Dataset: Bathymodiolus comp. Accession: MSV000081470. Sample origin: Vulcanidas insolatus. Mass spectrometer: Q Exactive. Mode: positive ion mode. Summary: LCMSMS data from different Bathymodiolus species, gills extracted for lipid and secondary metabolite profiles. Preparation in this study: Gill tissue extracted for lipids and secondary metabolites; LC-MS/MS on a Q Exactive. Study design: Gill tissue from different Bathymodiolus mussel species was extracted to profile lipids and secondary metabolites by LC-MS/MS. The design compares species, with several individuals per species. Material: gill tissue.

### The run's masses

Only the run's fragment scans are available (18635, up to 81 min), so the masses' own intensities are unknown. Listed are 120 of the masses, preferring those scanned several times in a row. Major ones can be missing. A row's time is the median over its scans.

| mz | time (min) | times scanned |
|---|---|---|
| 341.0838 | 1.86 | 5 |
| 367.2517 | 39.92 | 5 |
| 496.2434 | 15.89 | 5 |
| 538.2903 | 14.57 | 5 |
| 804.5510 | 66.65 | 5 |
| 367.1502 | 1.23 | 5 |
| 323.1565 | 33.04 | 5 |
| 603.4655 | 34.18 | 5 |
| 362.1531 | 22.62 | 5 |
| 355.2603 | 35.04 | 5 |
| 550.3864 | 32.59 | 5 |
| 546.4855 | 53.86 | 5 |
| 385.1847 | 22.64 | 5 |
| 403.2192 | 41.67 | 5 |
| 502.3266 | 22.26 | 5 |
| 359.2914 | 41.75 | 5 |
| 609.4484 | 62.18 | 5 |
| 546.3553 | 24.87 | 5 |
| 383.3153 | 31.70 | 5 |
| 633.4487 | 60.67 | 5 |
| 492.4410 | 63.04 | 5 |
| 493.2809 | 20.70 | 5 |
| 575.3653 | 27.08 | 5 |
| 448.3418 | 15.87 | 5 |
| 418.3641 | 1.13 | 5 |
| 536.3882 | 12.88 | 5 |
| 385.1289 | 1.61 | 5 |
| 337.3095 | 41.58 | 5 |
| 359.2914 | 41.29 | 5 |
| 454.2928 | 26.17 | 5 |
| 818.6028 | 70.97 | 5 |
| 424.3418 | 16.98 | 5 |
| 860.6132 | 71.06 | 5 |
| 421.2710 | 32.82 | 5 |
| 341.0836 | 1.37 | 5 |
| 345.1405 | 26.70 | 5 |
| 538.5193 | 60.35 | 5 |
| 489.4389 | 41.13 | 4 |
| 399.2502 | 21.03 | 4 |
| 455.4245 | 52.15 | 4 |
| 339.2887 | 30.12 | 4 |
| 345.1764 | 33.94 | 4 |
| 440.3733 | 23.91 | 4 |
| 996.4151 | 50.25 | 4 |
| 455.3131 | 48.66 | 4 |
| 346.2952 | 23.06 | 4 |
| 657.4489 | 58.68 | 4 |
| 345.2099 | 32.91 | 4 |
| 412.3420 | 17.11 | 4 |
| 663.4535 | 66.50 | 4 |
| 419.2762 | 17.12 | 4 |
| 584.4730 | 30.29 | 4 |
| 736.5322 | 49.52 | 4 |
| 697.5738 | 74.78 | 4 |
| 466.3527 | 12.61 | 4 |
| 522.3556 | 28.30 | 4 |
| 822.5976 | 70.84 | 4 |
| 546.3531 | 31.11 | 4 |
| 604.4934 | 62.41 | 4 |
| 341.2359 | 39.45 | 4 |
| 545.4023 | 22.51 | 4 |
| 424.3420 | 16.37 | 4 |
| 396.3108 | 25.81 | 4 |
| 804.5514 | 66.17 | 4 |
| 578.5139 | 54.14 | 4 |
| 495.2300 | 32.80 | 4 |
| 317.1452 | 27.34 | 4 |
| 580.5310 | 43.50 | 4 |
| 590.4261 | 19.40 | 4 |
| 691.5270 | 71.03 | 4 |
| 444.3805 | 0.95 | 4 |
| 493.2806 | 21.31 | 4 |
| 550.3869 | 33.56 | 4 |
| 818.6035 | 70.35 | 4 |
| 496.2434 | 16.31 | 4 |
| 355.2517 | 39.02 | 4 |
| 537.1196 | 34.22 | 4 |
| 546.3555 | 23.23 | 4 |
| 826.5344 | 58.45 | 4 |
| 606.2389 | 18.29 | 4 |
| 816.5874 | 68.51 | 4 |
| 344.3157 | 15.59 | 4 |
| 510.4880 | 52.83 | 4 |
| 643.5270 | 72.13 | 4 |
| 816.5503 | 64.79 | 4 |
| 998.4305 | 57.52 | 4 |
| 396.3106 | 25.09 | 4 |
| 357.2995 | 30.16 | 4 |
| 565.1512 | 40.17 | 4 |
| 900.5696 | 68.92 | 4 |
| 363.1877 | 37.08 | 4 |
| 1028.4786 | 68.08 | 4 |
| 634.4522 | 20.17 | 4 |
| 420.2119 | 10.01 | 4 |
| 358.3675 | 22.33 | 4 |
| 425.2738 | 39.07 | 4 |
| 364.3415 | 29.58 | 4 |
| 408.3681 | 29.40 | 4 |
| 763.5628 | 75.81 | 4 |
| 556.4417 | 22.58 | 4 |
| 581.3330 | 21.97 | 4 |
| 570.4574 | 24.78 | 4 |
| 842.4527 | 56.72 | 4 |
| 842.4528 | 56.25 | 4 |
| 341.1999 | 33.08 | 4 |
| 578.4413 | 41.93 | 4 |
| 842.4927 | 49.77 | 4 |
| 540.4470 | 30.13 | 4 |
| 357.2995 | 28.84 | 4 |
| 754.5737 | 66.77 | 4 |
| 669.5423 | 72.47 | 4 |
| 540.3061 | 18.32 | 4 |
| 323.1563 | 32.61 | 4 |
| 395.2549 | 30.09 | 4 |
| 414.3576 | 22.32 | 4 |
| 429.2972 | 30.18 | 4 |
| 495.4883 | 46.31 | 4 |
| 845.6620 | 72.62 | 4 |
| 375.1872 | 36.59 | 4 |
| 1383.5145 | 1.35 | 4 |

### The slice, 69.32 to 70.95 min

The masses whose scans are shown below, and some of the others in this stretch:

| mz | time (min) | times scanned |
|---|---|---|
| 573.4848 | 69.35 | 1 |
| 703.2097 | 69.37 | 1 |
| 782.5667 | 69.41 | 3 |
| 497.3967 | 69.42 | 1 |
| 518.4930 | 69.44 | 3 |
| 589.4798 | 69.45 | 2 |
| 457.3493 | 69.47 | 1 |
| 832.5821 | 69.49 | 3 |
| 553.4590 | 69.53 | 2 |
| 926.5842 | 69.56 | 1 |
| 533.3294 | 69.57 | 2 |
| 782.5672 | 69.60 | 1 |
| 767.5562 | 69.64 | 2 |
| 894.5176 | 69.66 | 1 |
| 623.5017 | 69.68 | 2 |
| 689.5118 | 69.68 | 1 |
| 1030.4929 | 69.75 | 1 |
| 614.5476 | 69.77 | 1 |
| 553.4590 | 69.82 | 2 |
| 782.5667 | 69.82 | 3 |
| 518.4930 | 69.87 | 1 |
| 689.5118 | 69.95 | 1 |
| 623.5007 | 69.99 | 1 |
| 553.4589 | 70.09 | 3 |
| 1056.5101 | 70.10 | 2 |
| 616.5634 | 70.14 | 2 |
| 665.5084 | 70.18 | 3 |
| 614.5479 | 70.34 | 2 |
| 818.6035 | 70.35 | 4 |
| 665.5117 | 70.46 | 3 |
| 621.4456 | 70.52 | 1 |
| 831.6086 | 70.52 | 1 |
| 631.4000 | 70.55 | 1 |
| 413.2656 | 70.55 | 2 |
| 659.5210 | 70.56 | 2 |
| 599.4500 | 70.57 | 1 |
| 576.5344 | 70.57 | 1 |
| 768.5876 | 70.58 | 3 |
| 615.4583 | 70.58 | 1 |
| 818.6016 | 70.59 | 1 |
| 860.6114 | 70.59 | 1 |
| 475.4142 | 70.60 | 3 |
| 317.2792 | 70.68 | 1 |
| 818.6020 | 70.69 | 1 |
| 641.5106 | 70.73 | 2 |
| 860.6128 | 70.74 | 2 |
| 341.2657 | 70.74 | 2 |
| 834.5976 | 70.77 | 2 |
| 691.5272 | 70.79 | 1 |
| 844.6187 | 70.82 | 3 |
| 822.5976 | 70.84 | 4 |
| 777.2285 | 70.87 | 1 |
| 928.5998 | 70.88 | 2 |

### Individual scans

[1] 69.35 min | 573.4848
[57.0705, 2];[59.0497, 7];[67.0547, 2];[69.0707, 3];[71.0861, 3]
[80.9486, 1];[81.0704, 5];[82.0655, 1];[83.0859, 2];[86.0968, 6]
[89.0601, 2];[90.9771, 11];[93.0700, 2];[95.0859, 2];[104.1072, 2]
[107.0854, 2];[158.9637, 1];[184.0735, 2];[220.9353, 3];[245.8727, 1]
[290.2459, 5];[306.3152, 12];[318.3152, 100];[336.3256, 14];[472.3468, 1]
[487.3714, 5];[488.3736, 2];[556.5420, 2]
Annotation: Ion formula probably C35H66NaO4+. Another ion of the same compound would help confirm this.

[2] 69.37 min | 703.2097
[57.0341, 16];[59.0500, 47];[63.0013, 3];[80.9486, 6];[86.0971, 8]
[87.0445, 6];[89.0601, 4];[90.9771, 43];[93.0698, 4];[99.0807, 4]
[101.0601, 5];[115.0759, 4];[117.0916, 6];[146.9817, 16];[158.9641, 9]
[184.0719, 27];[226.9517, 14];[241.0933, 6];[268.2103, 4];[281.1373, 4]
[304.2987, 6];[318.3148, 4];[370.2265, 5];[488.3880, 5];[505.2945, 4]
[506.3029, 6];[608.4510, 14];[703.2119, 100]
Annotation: Fragments with one fitting formula: 117.0916 C6H13O2+, 115.0759 C6H11O2+, 101.0601 C5H9O2+, 99.0807 C6H11O+, 93.0698 C7H9+, 89.0601 C4H9O2+, 87.0445 C4H7O2+, 86.0971 C5H12N+, 57.0341 C3H5O+. No confident formula. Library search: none.

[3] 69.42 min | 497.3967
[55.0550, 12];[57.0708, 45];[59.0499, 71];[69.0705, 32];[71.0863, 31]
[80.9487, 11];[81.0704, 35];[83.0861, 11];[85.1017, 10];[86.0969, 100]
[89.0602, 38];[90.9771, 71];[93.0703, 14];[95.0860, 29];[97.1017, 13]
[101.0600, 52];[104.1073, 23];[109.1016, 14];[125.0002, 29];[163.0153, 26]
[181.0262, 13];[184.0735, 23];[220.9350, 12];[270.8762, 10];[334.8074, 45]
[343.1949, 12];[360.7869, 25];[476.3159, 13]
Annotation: Fragments with one fitting formula: 109.1016 C8H13+, 104.1073 C5H14NO+, 101.0600 C5H9O2+, 97.1017 C7H13+, 95.0860 C7H11+, 93.0703 C7H9+, 89.0602 C4H9O2+, 86.0969 C5H12N+, 85.1017 C6H13+, 83.0861 C6H11+, 81.0704 C6H9+, 71.0863 C5H11+, 69.0705 C5H9+. Often a marker: 104.1073 (choline), 89.0602 (polyethylene glycol unit); isomers are possible. No confident formula. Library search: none.

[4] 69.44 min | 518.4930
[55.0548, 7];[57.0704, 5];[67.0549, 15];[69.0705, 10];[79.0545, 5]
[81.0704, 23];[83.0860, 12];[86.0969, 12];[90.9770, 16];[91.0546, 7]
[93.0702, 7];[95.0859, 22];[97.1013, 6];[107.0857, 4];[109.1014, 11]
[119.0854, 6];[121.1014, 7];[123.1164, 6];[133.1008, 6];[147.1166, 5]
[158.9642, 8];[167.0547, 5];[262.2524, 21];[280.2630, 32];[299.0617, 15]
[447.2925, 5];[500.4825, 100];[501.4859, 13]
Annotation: Composition C34H64NO2+; not identified further.

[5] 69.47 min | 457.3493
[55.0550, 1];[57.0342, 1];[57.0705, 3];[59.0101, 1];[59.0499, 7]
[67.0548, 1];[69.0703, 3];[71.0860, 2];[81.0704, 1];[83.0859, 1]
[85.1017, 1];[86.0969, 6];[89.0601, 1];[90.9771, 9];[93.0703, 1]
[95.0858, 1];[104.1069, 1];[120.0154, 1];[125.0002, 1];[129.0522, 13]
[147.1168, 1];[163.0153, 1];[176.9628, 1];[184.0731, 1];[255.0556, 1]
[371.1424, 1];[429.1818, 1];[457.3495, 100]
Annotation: Fragments with one fitting formula: 104.1069 C5H14NO+, 95.0858 C7H11+, 93.0703 C7H9+, 89.0601 C4H9O2+, 86.0969 C5H12N+, 85.1017 C6H13+, 83.0859 C6H11+, 81.0704 C6H9+, 71.0860 C5H11+, 69.0703 C5H9+, 67.0548 C5H7+, 57.0705 C4H9+, 57.0342 C3H5O+. No confident formula. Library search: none.

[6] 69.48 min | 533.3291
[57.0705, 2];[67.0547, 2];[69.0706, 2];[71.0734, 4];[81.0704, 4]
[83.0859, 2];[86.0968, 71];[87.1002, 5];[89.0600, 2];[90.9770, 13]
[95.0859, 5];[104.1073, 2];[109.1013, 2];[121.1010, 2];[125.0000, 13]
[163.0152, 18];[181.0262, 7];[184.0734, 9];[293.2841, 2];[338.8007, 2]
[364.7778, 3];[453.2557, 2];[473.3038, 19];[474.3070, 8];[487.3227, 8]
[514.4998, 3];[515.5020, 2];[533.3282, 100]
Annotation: Fragments with one fitting formula: 95.0859 C7H11+, 86.0968 C5H12N+, 81.0704 C6H9+. No confident formula. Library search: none.

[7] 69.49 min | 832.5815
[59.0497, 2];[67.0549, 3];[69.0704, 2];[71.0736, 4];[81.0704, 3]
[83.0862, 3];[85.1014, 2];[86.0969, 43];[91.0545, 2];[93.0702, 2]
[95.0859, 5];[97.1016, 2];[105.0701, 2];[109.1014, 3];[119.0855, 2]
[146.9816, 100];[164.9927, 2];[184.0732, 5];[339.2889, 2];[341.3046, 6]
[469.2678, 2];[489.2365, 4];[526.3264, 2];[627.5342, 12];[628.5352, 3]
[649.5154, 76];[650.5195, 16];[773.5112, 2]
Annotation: Ion C46H84NNaO8P+, likely [M+Na]+ of C46H84NO8P; structure open. Confidence 0.84. Class: Glycerophospholipids.
Peak assignments:
- 86.0969: C5H12N+
- 95.0859: C7H11+
- 146.9816: C2H5NaO4P+
- 627.5342: C39H72NaO4+

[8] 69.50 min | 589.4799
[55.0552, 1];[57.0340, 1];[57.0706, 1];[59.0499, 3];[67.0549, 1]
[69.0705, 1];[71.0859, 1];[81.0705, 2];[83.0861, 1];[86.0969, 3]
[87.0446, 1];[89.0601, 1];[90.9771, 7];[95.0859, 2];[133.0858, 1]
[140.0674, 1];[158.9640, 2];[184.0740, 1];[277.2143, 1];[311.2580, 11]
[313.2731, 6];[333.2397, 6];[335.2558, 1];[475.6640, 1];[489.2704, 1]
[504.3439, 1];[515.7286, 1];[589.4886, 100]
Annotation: Fragments with one fitting formula: 95.0859 C7H11+, 89.0601 C4H9O2+, 87.0446 C4H7O2+, 86.0969 C5H12N+, 83.0861 C6H11+, 81.0705 C6H9+, 71.0859 C5H11+, 69.0705 C5H9+, 67.0549 C5H7+, 57.0340 C3H5O+. No confident formula. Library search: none.

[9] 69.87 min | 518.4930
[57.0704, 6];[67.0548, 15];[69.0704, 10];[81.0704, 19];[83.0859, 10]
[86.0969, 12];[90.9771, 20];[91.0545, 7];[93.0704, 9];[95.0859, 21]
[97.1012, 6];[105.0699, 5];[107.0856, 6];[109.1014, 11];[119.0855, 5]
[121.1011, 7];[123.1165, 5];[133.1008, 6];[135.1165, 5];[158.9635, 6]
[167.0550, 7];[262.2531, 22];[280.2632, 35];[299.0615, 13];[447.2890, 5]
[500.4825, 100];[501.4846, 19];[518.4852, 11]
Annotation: Composition C34H64NO2+; not identified further.

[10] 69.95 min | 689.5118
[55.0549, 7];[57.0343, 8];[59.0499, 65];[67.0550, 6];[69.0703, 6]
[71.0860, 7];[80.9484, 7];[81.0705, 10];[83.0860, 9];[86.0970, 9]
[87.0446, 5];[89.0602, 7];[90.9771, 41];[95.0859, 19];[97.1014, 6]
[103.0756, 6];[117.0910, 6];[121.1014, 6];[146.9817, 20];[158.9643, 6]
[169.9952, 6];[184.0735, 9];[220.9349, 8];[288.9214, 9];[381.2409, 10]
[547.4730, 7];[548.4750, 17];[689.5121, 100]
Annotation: Fragments with one fitting formula: 121.1014 C9H13+, 117.0910 C6H13O2+, 103.0756 C5H11O2+, 97.1014 C7H13+, 95.0859 C7H11+, 89.0602 C4H9O2+, 87.0446 C4H7O2+, 86.0970 C5H12N+, 83.0860 C6H11+, 81.0705 C6H9+, 71.0860 C5H11+, 69.0703 C5H9+, 67.0550 C5H7+, 55.0549 C4H7+. No confident formula. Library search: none.

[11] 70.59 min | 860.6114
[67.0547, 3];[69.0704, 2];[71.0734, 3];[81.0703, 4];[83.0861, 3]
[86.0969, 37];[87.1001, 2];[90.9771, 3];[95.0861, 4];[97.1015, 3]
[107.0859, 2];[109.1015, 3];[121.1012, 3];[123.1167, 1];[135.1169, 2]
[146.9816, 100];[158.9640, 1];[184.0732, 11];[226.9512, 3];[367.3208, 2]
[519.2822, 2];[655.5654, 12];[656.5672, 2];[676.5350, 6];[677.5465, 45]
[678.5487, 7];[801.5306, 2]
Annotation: Ion formula probably C48H88NNaO8P+. Confidence 0.61.
Peak assignments:
- 86.0969: C5H12N+
- 95.0861: C7H11+
- 146.9816: C2H5NaO4P+
- 655.5654: C41H76NaO4+

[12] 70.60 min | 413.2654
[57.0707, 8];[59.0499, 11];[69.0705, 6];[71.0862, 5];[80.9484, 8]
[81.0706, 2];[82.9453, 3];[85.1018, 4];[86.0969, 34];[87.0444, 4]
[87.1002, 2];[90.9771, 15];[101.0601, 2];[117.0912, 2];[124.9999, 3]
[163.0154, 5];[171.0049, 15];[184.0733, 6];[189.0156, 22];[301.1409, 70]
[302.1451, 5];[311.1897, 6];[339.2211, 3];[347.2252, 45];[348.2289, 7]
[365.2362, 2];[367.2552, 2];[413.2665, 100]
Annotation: Fragments with one fitting formula: 87.0444 C4H7O2+, 86.0969 C5H12N+, 85.1018 C6H13+, 71.0862 C5H11+, 69.0705 C5H9+. No confident formula. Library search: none.

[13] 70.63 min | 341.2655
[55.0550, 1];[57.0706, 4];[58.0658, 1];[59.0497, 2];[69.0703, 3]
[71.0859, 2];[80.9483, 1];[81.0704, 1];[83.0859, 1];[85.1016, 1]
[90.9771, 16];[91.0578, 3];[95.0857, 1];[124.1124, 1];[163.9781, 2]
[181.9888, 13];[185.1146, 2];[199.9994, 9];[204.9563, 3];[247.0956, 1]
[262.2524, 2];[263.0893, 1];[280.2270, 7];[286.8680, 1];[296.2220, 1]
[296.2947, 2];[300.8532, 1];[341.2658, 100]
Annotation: Fragments with one fitting formula: 71.0859 C5H11+, 69.0703 C5H9+, 59.0497 C3H7O+. No confident formula. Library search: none.

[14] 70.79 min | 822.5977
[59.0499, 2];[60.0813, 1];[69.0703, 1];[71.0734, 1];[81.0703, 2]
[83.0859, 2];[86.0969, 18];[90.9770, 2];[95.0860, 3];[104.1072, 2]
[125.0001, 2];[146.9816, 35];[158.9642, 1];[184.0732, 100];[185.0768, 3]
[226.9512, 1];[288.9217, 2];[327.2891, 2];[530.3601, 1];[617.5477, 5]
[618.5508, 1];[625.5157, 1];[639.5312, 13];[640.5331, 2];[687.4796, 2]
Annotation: Ion formula probably C45H86NNaO8P+. Confidence 0.88. Class: Glycerophospholipids. A better scan would help confirm this.
Peak assignments:
- 86.0969: C5H12N+
- 146.9816: C2H5NaO4P+

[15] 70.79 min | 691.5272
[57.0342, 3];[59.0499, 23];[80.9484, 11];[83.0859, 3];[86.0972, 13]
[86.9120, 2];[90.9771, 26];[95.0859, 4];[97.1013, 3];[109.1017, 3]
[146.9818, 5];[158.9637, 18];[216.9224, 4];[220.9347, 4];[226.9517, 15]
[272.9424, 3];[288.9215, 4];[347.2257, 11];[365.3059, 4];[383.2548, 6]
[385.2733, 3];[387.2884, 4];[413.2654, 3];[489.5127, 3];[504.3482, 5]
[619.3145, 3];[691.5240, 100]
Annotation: Fragments with one fitting formula: 109.1017 C8H13+, 97.1013 C7H13+, 95.0859 C7H11+, 86.0972 C5H12N+, 83.0859 C6H11+, 57.0342 C3H5O+. Often a marker: 86.0972 (leucine or isoleucine immonium); isomers are possible. No confident formula. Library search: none.

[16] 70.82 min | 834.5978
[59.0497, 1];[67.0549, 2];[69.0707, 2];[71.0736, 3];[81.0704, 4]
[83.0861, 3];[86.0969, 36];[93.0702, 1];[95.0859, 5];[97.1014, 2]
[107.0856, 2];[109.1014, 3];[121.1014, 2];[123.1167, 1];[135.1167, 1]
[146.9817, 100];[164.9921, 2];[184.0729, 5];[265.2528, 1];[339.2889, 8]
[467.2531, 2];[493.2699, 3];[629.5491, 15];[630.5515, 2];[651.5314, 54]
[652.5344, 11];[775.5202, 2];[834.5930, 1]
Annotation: Ion C46H86NNaO8P+, likely [M+Na]+ of C46H86NO8P; structure open. Confidence 0.81. Class: Glycerophospholipids.
Peak assignments:
- 86.0969: C5H12N+
- 95.0859: C7H11+
- 146.9817: C2H5NaO4P+
- 339.2889: C19H40NaO3+
- 629.5491: C39H74NaO4+
- 834.5930: precursor

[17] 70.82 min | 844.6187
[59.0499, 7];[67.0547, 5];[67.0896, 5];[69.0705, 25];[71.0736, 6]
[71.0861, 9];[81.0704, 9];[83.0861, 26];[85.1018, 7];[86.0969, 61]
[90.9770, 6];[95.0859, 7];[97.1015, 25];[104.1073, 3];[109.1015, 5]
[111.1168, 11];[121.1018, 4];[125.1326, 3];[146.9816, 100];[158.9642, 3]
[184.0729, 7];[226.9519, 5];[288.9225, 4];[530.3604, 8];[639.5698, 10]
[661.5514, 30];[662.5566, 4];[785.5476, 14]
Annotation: Likely the lipid PC O-40:5 (C48H88NO7P, [M+Na]+). Another ion of the same compound would help confirm this. Confidence 0.83.
Peak assignments:
- 59.0499: C3H7O+
- 67.0547: C5H7+
- 69.0705: C5H9+
- 71.0861: C5H11+
- 81.0704: C6H9+
- 83.0861: C6H11+
- 85.1018: C6H13+
- 86.0969: C5H12N+
- 95.0859: C7H11+
- 97.1015: C7H13+
- 109.1015: C8H13+
- 111.1168: C8H15+
- 146.9816: C2H5NaO4P+
- 530.3604: C26H54NNaO6P+
- 639.5698: C41H76NaO3+
- 785.5476: C45H79NaO7P+ (C3H9N lost)

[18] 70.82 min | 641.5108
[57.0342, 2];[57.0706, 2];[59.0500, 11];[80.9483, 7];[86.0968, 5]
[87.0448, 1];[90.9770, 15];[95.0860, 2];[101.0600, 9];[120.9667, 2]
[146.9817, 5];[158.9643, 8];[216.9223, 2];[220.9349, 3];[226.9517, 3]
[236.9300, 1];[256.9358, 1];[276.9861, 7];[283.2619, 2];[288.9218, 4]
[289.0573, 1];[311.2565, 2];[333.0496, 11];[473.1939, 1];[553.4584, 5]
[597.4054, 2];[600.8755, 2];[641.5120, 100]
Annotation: Fragments with one fitting formula: 101.0600 C5H9O2+, 95.0860 C7H11+, 87.0448 C4H7O2+, 86.0968 C5H12N+, 57.0342 C3H5O+. Often a marker: 86.0968 (leucine or isoleucine immonium); isomers are possible. No confident formula. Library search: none.

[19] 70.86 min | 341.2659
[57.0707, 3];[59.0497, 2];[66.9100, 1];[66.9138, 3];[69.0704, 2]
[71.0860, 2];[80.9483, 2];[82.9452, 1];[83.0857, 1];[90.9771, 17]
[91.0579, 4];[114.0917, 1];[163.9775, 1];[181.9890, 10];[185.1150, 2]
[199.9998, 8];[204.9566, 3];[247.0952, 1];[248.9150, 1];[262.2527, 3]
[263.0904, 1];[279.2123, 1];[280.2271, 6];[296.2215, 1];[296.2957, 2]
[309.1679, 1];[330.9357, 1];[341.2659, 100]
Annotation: Fragments with one fitting formula: 71.0860 C5H11+, 69.0704 C5H9+, 59.0497 C3H7O+. No confident formula. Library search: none.

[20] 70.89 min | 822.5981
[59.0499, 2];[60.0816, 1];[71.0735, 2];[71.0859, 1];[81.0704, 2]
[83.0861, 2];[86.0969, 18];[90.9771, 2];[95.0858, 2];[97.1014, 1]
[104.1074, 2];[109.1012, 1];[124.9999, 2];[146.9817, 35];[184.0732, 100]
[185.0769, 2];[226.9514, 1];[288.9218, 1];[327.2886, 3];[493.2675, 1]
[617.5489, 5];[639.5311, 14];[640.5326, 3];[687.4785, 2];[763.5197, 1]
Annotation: Composition C45H86NNaO8P+; not identified further. Confidence 0.90. Class: Glycerophospholipids. A better scan would help confirm this.
Peak assignments:
- 86.0969: C5H12N+
- 146.9817: C2H5NaO4P+
- 617.5489: C38H74NaO4+

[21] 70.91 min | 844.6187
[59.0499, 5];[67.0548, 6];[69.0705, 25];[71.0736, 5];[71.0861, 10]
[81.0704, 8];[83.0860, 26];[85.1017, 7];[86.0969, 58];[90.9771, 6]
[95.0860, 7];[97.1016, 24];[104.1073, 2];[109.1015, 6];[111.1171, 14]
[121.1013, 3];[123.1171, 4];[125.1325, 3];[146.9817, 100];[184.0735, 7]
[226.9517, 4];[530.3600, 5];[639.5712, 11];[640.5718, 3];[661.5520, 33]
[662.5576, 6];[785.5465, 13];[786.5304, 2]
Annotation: Likely the lipid PC O-40:5 (C48H88NO7P, [M+Na]+). Another ion of the same compound would help confirm this. Confidence 0.81.
Peak assignments:
- 59.0499: C3H7O+
- 67.0548: C5H7+
- 69.0705: C5H9+
- 71.0861: C5H11+
- 81.0704: C6H9+
- 83.0860: C6H11+
- 85.1017: C6H13+
- 86.0969: C5H12N+
- 95.0860: C7H11+
- 97.1016: C7H13+
- 109.1015: C8H13+
- 111.1171: C8H15+
- 146.9817: C2H5NaO4P+
- 530.3600: C26H54NNaO6P+
- 785.5465: C45H79NaO7P+ (C3H9N lost)

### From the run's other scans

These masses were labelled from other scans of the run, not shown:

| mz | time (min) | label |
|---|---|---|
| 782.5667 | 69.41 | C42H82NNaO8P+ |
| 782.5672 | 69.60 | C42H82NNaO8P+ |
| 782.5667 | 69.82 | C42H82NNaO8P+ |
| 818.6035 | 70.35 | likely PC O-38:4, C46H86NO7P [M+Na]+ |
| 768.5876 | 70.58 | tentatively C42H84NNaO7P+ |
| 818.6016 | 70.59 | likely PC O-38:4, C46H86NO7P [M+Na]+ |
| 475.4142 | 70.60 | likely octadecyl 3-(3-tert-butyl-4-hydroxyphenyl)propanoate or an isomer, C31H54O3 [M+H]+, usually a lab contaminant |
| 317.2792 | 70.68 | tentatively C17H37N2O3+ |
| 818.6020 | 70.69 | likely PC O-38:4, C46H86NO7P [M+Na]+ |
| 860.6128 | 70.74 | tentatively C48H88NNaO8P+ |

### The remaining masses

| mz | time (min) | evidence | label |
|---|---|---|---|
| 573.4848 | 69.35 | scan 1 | tentatively C35H66NaO4+ |
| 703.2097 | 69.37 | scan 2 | unknown |
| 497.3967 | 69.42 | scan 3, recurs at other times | unknown (perhaps background, or a peak's tail) |
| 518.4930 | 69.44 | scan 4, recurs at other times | probably C34H64NO2+ (perhaps background, or a peak's tail) |
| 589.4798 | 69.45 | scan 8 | unknown |
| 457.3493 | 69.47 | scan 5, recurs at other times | unknown (perhaps background, or a peak's tail) |
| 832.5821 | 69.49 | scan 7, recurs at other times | probably C46H84NO8P [M+Na]+ (perhaps background, or a peak's tail) |
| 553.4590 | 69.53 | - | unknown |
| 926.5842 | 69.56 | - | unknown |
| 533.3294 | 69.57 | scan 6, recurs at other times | unknown (perhaps background, or a peak's tail) |
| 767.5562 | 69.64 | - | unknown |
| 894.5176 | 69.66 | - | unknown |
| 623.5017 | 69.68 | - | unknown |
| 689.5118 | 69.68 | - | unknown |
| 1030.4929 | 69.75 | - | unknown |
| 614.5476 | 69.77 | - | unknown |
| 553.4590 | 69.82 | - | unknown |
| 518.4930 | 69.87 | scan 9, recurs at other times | probably C34H64NO2+ (perhaps background, or a peak's tail) |
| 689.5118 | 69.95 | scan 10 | unknown |
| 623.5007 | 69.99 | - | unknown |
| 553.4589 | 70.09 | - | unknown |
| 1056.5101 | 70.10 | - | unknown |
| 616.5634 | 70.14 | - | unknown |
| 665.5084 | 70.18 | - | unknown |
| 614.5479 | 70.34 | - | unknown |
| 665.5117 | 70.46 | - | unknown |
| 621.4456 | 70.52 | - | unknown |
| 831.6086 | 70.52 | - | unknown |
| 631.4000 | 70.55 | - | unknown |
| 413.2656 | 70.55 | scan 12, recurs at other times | unknown (perhaps background, or a peak's tail) |
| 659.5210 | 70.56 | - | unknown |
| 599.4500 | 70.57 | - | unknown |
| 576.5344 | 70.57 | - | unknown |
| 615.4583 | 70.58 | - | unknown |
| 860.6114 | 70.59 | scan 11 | tentatively C48H88NNaO8P+ |
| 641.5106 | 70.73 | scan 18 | unknown |
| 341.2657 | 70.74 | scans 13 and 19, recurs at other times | unknown (perhaps background, or a peak's tail) |
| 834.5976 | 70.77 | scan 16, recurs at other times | probably C46H86NO8P [M+Na]+ (perhaps background, or a peak's tail) |
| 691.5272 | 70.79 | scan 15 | unknown |
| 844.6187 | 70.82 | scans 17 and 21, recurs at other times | likely PC O-40:5, C48H88NO7P [M+Na]+ (perhaps background, or a peak's tail) |
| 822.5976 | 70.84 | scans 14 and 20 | tentatively C45H86NNaO8P+ |
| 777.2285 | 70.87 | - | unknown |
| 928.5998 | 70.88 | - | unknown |